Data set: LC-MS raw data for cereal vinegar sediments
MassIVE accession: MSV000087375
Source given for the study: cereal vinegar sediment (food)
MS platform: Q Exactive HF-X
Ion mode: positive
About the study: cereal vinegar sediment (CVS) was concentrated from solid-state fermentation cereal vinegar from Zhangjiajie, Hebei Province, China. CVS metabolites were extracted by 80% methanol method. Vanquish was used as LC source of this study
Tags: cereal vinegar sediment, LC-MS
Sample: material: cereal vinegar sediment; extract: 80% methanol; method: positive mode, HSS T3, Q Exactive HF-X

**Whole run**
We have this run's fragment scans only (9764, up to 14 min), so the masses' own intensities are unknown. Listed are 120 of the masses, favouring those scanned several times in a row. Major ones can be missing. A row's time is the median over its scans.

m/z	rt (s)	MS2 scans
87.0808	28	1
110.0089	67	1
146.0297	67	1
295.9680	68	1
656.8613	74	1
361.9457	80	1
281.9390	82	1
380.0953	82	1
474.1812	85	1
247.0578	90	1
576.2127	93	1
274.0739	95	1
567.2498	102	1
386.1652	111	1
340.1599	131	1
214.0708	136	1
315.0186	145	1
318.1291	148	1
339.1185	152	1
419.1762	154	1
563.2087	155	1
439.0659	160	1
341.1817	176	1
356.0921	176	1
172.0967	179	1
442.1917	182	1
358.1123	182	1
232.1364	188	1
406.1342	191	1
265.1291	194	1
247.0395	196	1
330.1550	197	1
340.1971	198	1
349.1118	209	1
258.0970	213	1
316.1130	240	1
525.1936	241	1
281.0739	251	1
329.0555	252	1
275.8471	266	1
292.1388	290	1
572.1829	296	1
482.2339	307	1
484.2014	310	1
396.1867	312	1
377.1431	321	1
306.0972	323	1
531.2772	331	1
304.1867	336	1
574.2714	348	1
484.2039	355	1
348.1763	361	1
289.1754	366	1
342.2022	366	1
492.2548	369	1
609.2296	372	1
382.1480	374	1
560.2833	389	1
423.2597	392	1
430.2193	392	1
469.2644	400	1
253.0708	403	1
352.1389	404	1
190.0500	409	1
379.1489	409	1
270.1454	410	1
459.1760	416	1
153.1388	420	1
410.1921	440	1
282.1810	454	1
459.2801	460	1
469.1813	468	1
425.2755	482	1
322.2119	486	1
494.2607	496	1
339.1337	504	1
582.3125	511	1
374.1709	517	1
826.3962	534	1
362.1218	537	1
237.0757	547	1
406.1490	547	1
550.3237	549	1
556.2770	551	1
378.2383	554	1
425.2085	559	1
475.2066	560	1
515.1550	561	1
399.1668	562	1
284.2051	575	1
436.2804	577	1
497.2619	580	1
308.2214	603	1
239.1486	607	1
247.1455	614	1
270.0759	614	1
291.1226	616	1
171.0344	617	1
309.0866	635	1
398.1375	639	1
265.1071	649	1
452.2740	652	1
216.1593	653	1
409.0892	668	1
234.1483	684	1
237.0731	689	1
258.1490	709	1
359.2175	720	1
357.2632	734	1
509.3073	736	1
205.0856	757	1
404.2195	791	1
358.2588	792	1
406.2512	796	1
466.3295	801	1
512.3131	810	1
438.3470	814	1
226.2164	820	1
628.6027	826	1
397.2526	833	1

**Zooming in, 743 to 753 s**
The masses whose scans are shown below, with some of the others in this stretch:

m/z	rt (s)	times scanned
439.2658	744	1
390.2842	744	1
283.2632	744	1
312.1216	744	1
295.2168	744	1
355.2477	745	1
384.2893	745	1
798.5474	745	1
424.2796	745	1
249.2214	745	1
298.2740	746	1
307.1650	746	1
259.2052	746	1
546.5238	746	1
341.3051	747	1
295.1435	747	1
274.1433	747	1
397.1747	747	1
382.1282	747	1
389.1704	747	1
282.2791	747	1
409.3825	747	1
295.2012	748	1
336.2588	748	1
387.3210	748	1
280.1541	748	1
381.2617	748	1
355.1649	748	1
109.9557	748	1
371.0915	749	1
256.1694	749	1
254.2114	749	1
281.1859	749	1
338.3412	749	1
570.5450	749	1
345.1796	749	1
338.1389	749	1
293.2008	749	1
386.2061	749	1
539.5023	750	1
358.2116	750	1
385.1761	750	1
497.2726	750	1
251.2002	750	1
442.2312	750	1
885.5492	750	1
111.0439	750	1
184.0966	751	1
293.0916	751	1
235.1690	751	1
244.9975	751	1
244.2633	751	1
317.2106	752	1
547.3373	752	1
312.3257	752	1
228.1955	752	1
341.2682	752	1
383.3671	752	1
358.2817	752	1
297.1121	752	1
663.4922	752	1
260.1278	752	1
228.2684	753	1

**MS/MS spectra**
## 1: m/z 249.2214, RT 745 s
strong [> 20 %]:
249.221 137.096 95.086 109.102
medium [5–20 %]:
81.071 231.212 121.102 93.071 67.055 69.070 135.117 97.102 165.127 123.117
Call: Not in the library, but it fragments like b-Caryophyllene oxide (C=C1CCC2OC2(C)CCC2C1CC2(C)C) offset by +28.0313 = +C2H4. So [M+H]+ of C17H28O. The formula is firmer than the structure.
Peak assignments:
  67.055 C5H7+
  69.070 C5H9+
  81.071 C6H9+
  93.071 C7H9+
  95.086 C7H11+
  97.102 C7H13+
  109.102 C8H13+
  121.102 C9H13+
  123.117 C9H15+
  135.117 C10H15+
  137.096 C9H13O+
  165.127 C11H17O+ (C6H12 lost)
  231.212 C17H27+ (H2O lost)
  249.221 C17H29O+ precursor

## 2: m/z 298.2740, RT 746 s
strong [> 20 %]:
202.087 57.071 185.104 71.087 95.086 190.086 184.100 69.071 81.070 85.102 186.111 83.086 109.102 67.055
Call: Ion formula C18H36NO2+; adduct and structure open. (p = 0.98).
Peak assignments:
  57.071 C4H9+
  67.055 C5H7+
  69.071 C5H9+
  71.087 C5H11+
  81.070 C6H9+
  83.086 C6H11+
  85.102 C6H13+
  95.086 C7H11+
  109.102 C8H13+

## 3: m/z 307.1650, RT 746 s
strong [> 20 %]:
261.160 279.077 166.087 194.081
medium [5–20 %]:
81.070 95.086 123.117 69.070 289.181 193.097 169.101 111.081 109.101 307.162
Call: Ion formula C16H23N2O4+; adduct and structure open. (p = 0.99).
Peak assignments:
  69.070 C5H9+
  81.070 C6H9+
  95.086 C7H11+
  109.101 C8H13+
  111.081 C7H11O+
  123.117 C9H15+
  166.087 C9H12NO2+
  169.101 C13H13+
  193.097 C10H13N2O2+
  194.081 C10H12NO3+

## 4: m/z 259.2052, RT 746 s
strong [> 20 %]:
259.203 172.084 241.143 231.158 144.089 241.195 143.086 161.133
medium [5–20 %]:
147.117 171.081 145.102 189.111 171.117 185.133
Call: Ion formula C18H27O+; adduct and structure open. (p = 0.97).
Peak assignments:
  143.086 C11H11+
  145.102 C11H13+
  147.117 C11H15+
  161.133 C12H17+ (C6H10O lost)
  171.117 C13H15+ (C5H12O lost)
  185.133 C14H17+ (C4H10O lost)
  241.195 C18H25+ (H2O lost)

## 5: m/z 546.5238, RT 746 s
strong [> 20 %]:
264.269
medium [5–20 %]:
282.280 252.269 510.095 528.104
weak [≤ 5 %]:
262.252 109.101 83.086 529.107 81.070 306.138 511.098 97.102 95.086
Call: Lipid: Cer 18:1;O2/18:1 (C36H69NO3, [M+H-H2O]+).
Peak assignments:
  264.269 C18H34N+
  282.280 C18H36NO+

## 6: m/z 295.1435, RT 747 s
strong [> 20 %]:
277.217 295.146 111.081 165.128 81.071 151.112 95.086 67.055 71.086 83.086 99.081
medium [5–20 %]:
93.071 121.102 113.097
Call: Low-mass fragments fit 165.128 C11H17O+, 151.112 C10H15O+, 121.102 C9H13+, 113.097 C7H13O+, 111.081 C7H11O+, 99.081 C6H11O+, 95.086 C7H11+, 93.071 C7H9+, 83.086 C6H11+, 81.071 C6H9+, 71.086 C5H11+, 67.055 C5H7+.

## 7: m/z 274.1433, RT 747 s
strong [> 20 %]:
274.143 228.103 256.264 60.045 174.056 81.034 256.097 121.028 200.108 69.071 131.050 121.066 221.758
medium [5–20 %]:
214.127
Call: Ion formula C16H20NO3+; adduct and structure open. (p = 0.96).
Peak assignments:
  60.045 C2H6NO+
  69.071 C5H9+
  81.034 C5H5O+
  121.028 C7H5O2+
  121.066 C8H9O+
  131.050 C9H7O+
  174.056 C10H8NO2+
  200.108 C13H14NO+ (C3H6O2 lost)
  228.103 C14H14NO2+ (C2H6O lost)
  274.143 C16H20NO3+ precursor

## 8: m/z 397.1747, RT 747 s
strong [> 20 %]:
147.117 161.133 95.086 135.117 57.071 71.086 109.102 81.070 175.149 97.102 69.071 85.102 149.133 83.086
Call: Low-mass fragments fit 161.133 C12H17+, 149.133 C11H17+, 147.117 C11H15+, 135.117 C10H15+, 109.102 C8H13+, 97.102 C7H13+, 95.086 C7H11+, 85.102 C6H13+, 83.086 C6H11+, 81.070 C6H9+, 71.086 C5H11+, 69.071 C5H9+.

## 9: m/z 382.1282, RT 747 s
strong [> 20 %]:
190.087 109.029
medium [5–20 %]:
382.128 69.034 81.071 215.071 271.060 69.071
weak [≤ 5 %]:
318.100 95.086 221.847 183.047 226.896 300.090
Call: Ion formula probably C21H20NO6+. This scan alone may not settle the call. (p = 0.76).
Peak assignments:
  69.034 C4H5O+
  69.071 C5H9+
  81.071 C6H9+
  95.086 C7H11+
  109.029 C6H5O2+
  190.087 C11H12NO2+
  215.071 C13H11O3+
  382.128 C21H20NO6+ precursor

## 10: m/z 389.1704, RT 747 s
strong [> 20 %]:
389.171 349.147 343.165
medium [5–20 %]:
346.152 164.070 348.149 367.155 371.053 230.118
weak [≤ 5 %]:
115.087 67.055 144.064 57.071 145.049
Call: Low-mass fragments fit 115.087 C5H11N2O+, 67.055 C5H7+, 57.071 C4H9+.

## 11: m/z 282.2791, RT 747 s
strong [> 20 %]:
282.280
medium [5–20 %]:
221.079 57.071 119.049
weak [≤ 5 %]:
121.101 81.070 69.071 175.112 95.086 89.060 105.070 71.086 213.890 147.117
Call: Ion formula C18H36NO+; adduct and structure open. (p = 0.95).
Peak assignments:
  57.071 C4H9+
  69.071 C5H9+
  71.086 C5H11+
  81.070 C6H9+
  95.086 C7H11+
  105.070 C8H9+
  121.101 C9H13+
  147.117 C11H15+
  282.280 C18H36NO+ precursor

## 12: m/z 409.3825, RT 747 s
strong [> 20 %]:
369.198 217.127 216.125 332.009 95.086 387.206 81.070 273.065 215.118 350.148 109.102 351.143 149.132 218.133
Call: Ion formula probably C30H49+. This scan alone may not settle the call.

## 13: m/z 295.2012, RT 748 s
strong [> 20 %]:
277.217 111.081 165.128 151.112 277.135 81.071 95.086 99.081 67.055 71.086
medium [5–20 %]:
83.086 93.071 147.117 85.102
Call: Low-mass fragments fit 165.128 C11H17O+, 151.112 C10H15O+, 147.117 C11H15+, 111.081 C7H11O+, 99.081 C6H11O+, 95.086 C7H11+, 93.071 C7H9+, 85.102 C6H13+, 83.086 C6H11+, 81.071 C6H9+, 71.086 C5H11+, 67.055 C5H7+.

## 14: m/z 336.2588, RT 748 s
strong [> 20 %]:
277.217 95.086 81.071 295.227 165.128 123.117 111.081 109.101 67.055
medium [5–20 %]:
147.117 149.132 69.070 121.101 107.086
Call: Low-mass fragments fit 123.117 C9H15+, 121.101 C9H13+, 111.081 C7H11O+, 109.101 C8H13+, 107.086 C8H11+, 95.086 C7H11+, 81.071 C6H9+, 69.070 C5H9+, 67.055 C5H7+.

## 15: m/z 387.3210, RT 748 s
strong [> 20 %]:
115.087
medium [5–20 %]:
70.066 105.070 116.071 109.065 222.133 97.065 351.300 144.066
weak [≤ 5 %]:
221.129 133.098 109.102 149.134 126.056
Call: Tentatively 3-hydroxyhexadecanoyl ornithine, CCCCCCCCCCCCCC(O)CC(=O)NC(CCCN)C(=O)O or a related isomer (C21H42N2O4, [M+H]+). (p = 0.53). Likely class: Carboxylic acids and derivatives.
Peak assignments:
  70.066 C4H8N+
  97.065 C6H9O+
  105.070 C8H9+
  109.065 C7H9O+
  109.102 C8H13+
  115.087 C5H11N2O+
  116.071 C5H10NO2+
  133.098 C5H13N2O2+
  144.066 C6H10NO3+
  149.134 C11H17+

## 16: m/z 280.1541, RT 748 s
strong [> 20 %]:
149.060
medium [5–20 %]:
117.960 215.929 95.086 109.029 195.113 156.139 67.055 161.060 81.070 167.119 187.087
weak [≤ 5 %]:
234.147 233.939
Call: Ion formula C15H22NO4+; adduct and structure open. (p = 1.00).
Peak assignments:
  67.055 C5H7+
  81.070 C6H9+
  95.086 C7H11+
  109.029 C6H5O2+
  149.060 C9H9O2+
  156.139 C9H18NO+
  161.060 C10H9O2+

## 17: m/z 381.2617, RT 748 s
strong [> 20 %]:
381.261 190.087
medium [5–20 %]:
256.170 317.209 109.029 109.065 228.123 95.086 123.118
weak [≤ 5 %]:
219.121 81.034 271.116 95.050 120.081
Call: Low-mass fragments fit 123.118 C9H15+, 120.081 C8H10N+, 109.065 C7H9O+, 109.029 C6H5O2+, 95.086 C7H11+, 95.050 C6H7O+, 81.034 C5H5O+.

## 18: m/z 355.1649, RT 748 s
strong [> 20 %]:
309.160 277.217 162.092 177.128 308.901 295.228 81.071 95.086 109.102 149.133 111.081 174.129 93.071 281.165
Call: Ion formula probably C20H23N2O4+. (p = 0.53).
Peak assignments:
  81.071 C6H9+
  93.071 C7H9+
  95.086 C7H11+
  109.102 C8H13+
  111.081 C7H11O+
  149.133 C11H17+
  162.092 C10H12NO+
  174.129 C12H16N+
  177.128 C12H17O+
  281.165 C18H21N2O+ (C2H2O3 lost)
  309.160 C19H21N2O2+ (CH2O2 lost)

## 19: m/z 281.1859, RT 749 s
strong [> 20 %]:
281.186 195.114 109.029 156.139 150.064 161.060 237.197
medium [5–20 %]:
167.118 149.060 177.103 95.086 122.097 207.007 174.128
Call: Ion formula C15H25N2O3+; adduct and structure open. (p = 0.99).
Peak assignments:
  95.086 C7H11+
  109.029 C6H5O2+
  122.097 C8H12N+
  149.060 C9H9O2+
  156.139 C9H18NO+
  167.118 C9H15N2O+
  174.128 C12H16N+
  177.103 C10H13N2O+
  195.114 C10H15N2O2+ (C5H10O lost)
  237.197 C14H25N2O+ (CO2 lost)
  281.186 C15H25N2O3+ precursor

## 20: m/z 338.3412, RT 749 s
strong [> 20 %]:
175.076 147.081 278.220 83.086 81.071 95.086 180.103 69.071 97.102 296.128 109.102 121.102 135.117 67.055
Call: Ion formula C22H44NO+; adduct and structure open. (p = 1.00).
Peak assignments:
  67.055 C5H7+
  69.071 C5H9+
  81.071 C6H9+
  83.086 C6H11+
  95.086 C7H11+
  97.102 C7H13+
  109.102 C8H13+
  121.102 C9H13+
  135.117 C10H15+

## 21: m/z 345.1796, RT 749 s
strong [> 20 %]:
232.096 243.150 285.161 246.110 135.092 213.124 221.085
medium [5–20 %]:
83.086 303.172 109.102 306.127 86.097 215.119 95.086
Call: Mass differences fit C2H2O to 303.172, C2H4O2 to 285.161. Low-mass fragments fit 135.092 C8H11N2+, 109.102 C8H13+, 95.086 C7H11+, 86.097 C5H12N+, 83.086 C6H11+.

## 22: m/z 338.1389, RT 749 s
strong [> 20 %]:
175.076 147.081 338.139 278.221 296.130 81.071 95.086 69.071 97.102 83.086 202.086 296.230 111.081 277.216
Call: Ion formula probably C20H20NO4+. Another ion of the same compound would help confirm this. (p = 0.74).
Peak assignments:
  69.071 C5H9+
  81.071 C6H9+
  83.086 C6H11+
  95.086 C7H11+
  97.102 C7H13+
  111.081 C7H11O+
  147.081 C10H11O+
  175.076 C11H11O2+
  296.130 C18H18NO3+ (C2H2O lost)
  338.139 C20H20NO4+ precursor

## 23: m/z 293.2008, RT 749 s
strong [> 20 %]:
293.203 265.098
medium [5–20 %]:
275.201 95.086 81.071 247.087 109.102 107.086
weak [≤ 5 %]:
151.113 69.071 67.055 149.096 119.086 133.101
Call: Low-mass fragments fit 133.101 C10H13+, 119.086 C9H11+, 109.102 C8H13+, 107.086 C8H11+, 95.086 C7H11+, 81.071 C6H9+, 69.071 C5H9+, 67.055 C5H7+.

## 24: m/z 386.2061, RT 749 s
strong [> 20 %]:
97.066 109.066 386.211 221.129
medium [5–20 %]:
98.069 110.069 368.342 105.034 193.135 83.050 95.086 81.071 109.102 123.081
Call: Low-mass fragments fit 123.081 C8H11O+, 109.102 C8H13+, 109.066 C7H9O+, 97.066 C6H9O+, 95.086 C7H11+, 83.050 C5H7O+, 81.071 C6H9+.

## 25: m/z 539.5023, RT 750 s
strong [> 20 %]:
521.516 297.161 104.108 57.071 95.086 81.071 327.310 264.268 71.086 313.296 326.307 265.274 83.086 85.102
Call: Low-mass fragments fit 104.108 C5H14NO+, 95.086 C7H11+, 85.102 C6H13+, 83.086 C6H11+, 81.071 C6H9+, 71.086 C5H11+, 57.071 C4H9+.

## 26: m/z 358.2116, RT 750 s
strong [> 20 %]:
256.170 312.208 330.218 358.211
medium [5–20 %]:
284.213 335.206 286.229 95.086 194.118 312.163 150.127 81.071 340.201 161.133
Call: Tentative formulas, best first: C20H28N3O3+, score 0.86. Top candidate: [M+H]+ of C20H27N3O3. Assuming C20H28N3O3+: assigned product ions: 330.218 C19H28N3O2+, 312.208 C19H26N3O+, 286.229 C18H28N3+, 284.213 C18H26N3+, 256.170 C17H22NO+, 194.118 C11H16NO2+, 161.133 C12H17+, 95.086 C7H11+, 81.071 C6H9+. Mass differences fit CO to 330.218, CH2O2 to 312.208, C2H2O3 to 284.213.

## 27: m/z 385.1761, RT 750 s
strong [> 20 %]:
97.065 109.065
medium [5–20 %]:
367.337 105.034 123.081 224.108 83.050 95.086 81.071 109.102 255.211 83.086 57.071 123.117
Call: Tentative formulas, best first: C21H25N2O5+, score 0.28. Low-mass fragments fit 123.117 C9H15+, 123.081 C8H11O+, 109.102 C8H13+, 109.065 C7H9O+, 97.065 C6H9O+, 95.086 C7H11+, 83.086 C6H11+, 83.050 C5H7O+, 81.071 C6H9+.

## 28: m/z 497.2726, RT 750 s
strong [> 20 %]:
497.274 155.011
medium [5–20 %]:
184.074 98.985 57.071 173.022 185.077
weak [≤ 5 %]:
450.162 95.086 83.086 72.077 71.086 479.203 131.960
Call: Tentative formulas, best first: C24H42NaO9+, score 0.09. Low-mass fragments fit 95.086 C7H11+, 83.086 C6H11+, 71.086 C5H11+.

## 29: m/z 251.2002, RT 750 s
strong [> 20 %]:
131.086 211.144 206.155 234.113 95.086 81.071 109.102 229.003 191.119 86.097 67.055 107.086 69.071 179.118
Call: Low-mass fragments fit 109.102 C8H13+, 107.086 C8H11+, 95.086 C7H11+, 86.097 C5H12N+, 81.071 C6H9+, 69.071 C5H9+, 67.055 C5H7+.

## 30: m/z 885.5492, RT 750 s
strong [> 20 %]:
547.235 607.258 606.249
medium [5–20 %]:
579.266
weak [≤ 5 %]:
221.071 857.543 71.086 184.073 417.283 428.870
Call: Tentatively Pheophytin-b, C=Cc1c(C)c2cc3nc(c4c5[nH]c(cc6nc(cc1[nH]2)C(C=O)=C6CC)c(C)c5C(=O)C4C(=O)OC)C(CCC(=O)OCC=C(C)CCCC(C)CCCC(C)CCCC(C)C)C3C or a related isomer (C55H72N4O6, [M+H]+). (p = 0.66). Likely class: Tetrapyrroles and derivatives.
Peak assignments:
  221.071 C14H9N2O+
  547.235 C33H31N4O4+
  579.266 C36H37NO6+•
  606.249 C35H34N4O6+•
  607.258 C35H35N4O6+

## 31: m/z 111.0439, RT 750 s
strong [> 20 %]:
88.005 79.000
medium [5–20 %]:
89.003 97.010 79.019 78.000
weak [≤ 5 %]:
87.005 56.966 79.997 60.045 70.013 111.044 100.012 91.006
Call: Ion formula probably C6H7O2+. This spectrum alone may not be enough to confirm it. Much of the strong signal is not assigned to this ion.

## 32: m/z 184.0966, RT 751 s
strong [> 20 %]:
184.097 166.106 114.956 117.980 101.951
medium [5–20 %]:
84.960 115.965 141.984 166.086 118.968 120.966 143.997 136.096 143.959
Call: Ion formula probably C9H14NO3+.

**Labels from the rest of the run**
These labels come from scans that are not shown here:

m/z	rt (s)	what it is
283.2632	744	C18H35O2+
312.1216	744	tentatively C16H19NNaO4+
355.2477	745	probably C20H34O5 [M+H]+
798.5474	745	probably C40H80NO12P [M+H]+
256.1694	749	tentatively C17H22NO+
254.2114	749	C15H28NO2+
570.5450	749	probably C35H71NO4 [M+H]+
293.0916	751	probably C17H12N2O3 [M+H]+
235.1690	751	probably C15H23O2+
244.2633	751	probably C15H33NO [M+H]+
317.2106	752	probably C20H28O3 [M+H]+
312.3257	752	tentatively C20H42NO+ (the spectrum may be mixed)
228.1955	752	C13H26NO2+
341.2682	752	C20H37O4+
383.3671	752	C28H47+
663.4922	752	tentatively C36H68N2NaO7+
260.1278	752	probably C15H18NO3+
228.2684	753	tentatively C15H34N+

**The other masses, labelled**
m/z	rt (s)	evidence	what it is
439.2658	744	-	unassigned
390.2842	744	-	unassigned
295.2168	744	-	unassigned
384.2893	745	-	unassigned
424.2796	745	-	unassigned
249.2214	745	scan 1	probably C17H28O [M+H]+
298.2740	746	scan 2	C18H36NO2+
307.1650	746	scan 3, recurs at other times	C16H23N2O4+ (perhaps background, or a peak's tail)
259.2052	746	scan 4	C18H27O+
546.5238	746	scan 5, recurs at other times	Cer 18:1;O2/18:1, C36H69NO3 [M+H-H2O]+ (perhaps background, or a peak's tail)
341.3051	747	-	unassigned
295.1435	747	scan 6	unassigned
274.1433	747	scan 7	C16H20NO3+
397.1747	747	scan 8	unassigned
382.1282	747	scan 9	tentatively C21H20NO6+
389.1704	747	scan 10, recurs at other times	unassigned (perhaps background, or a peak's tail)
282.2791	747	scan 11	C18H36NO+
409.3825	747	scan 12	tentatively C30H49+
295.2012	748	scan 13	unassigned
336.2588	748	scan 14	unassigned
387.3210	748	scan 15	tentatively 3-hydroxyhexadecanoyl ornithine or an isomer, C21H42N2O4 [M+H]+
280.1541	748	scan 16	C15H22NO4+
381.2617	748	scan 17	unassigned
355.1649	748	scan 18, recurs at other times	tentatively C20H23N2O4+ (perhaps background, or a peak's tail)
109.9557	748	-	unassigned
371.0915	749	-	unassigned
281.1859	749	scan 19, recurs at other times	C15H25N2O3+ (perhaps background, or a peak's tail)
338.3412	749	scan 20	C22H44NO+
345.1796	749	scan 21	unassigned
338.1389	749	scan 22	tentatively C20H20NO4+
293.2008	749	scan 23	unassigned
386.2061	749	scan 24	unassigned
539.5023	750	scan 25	unassigned
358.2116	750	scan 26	unassigned
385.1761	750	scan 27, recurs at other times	unassigned (perhaps background, or a peak's tail)
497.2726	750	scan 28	unassigned
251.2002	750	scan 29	unassigned
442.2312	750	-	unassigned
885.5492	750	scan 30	tentatively Pheophytin-b or an isomer, C55H72N4O6 [M+H]+
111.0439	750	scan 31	tentatively C6H7O2+ (the spectrum may be mixed)
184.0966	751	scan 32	tentatively C9H14NO3+
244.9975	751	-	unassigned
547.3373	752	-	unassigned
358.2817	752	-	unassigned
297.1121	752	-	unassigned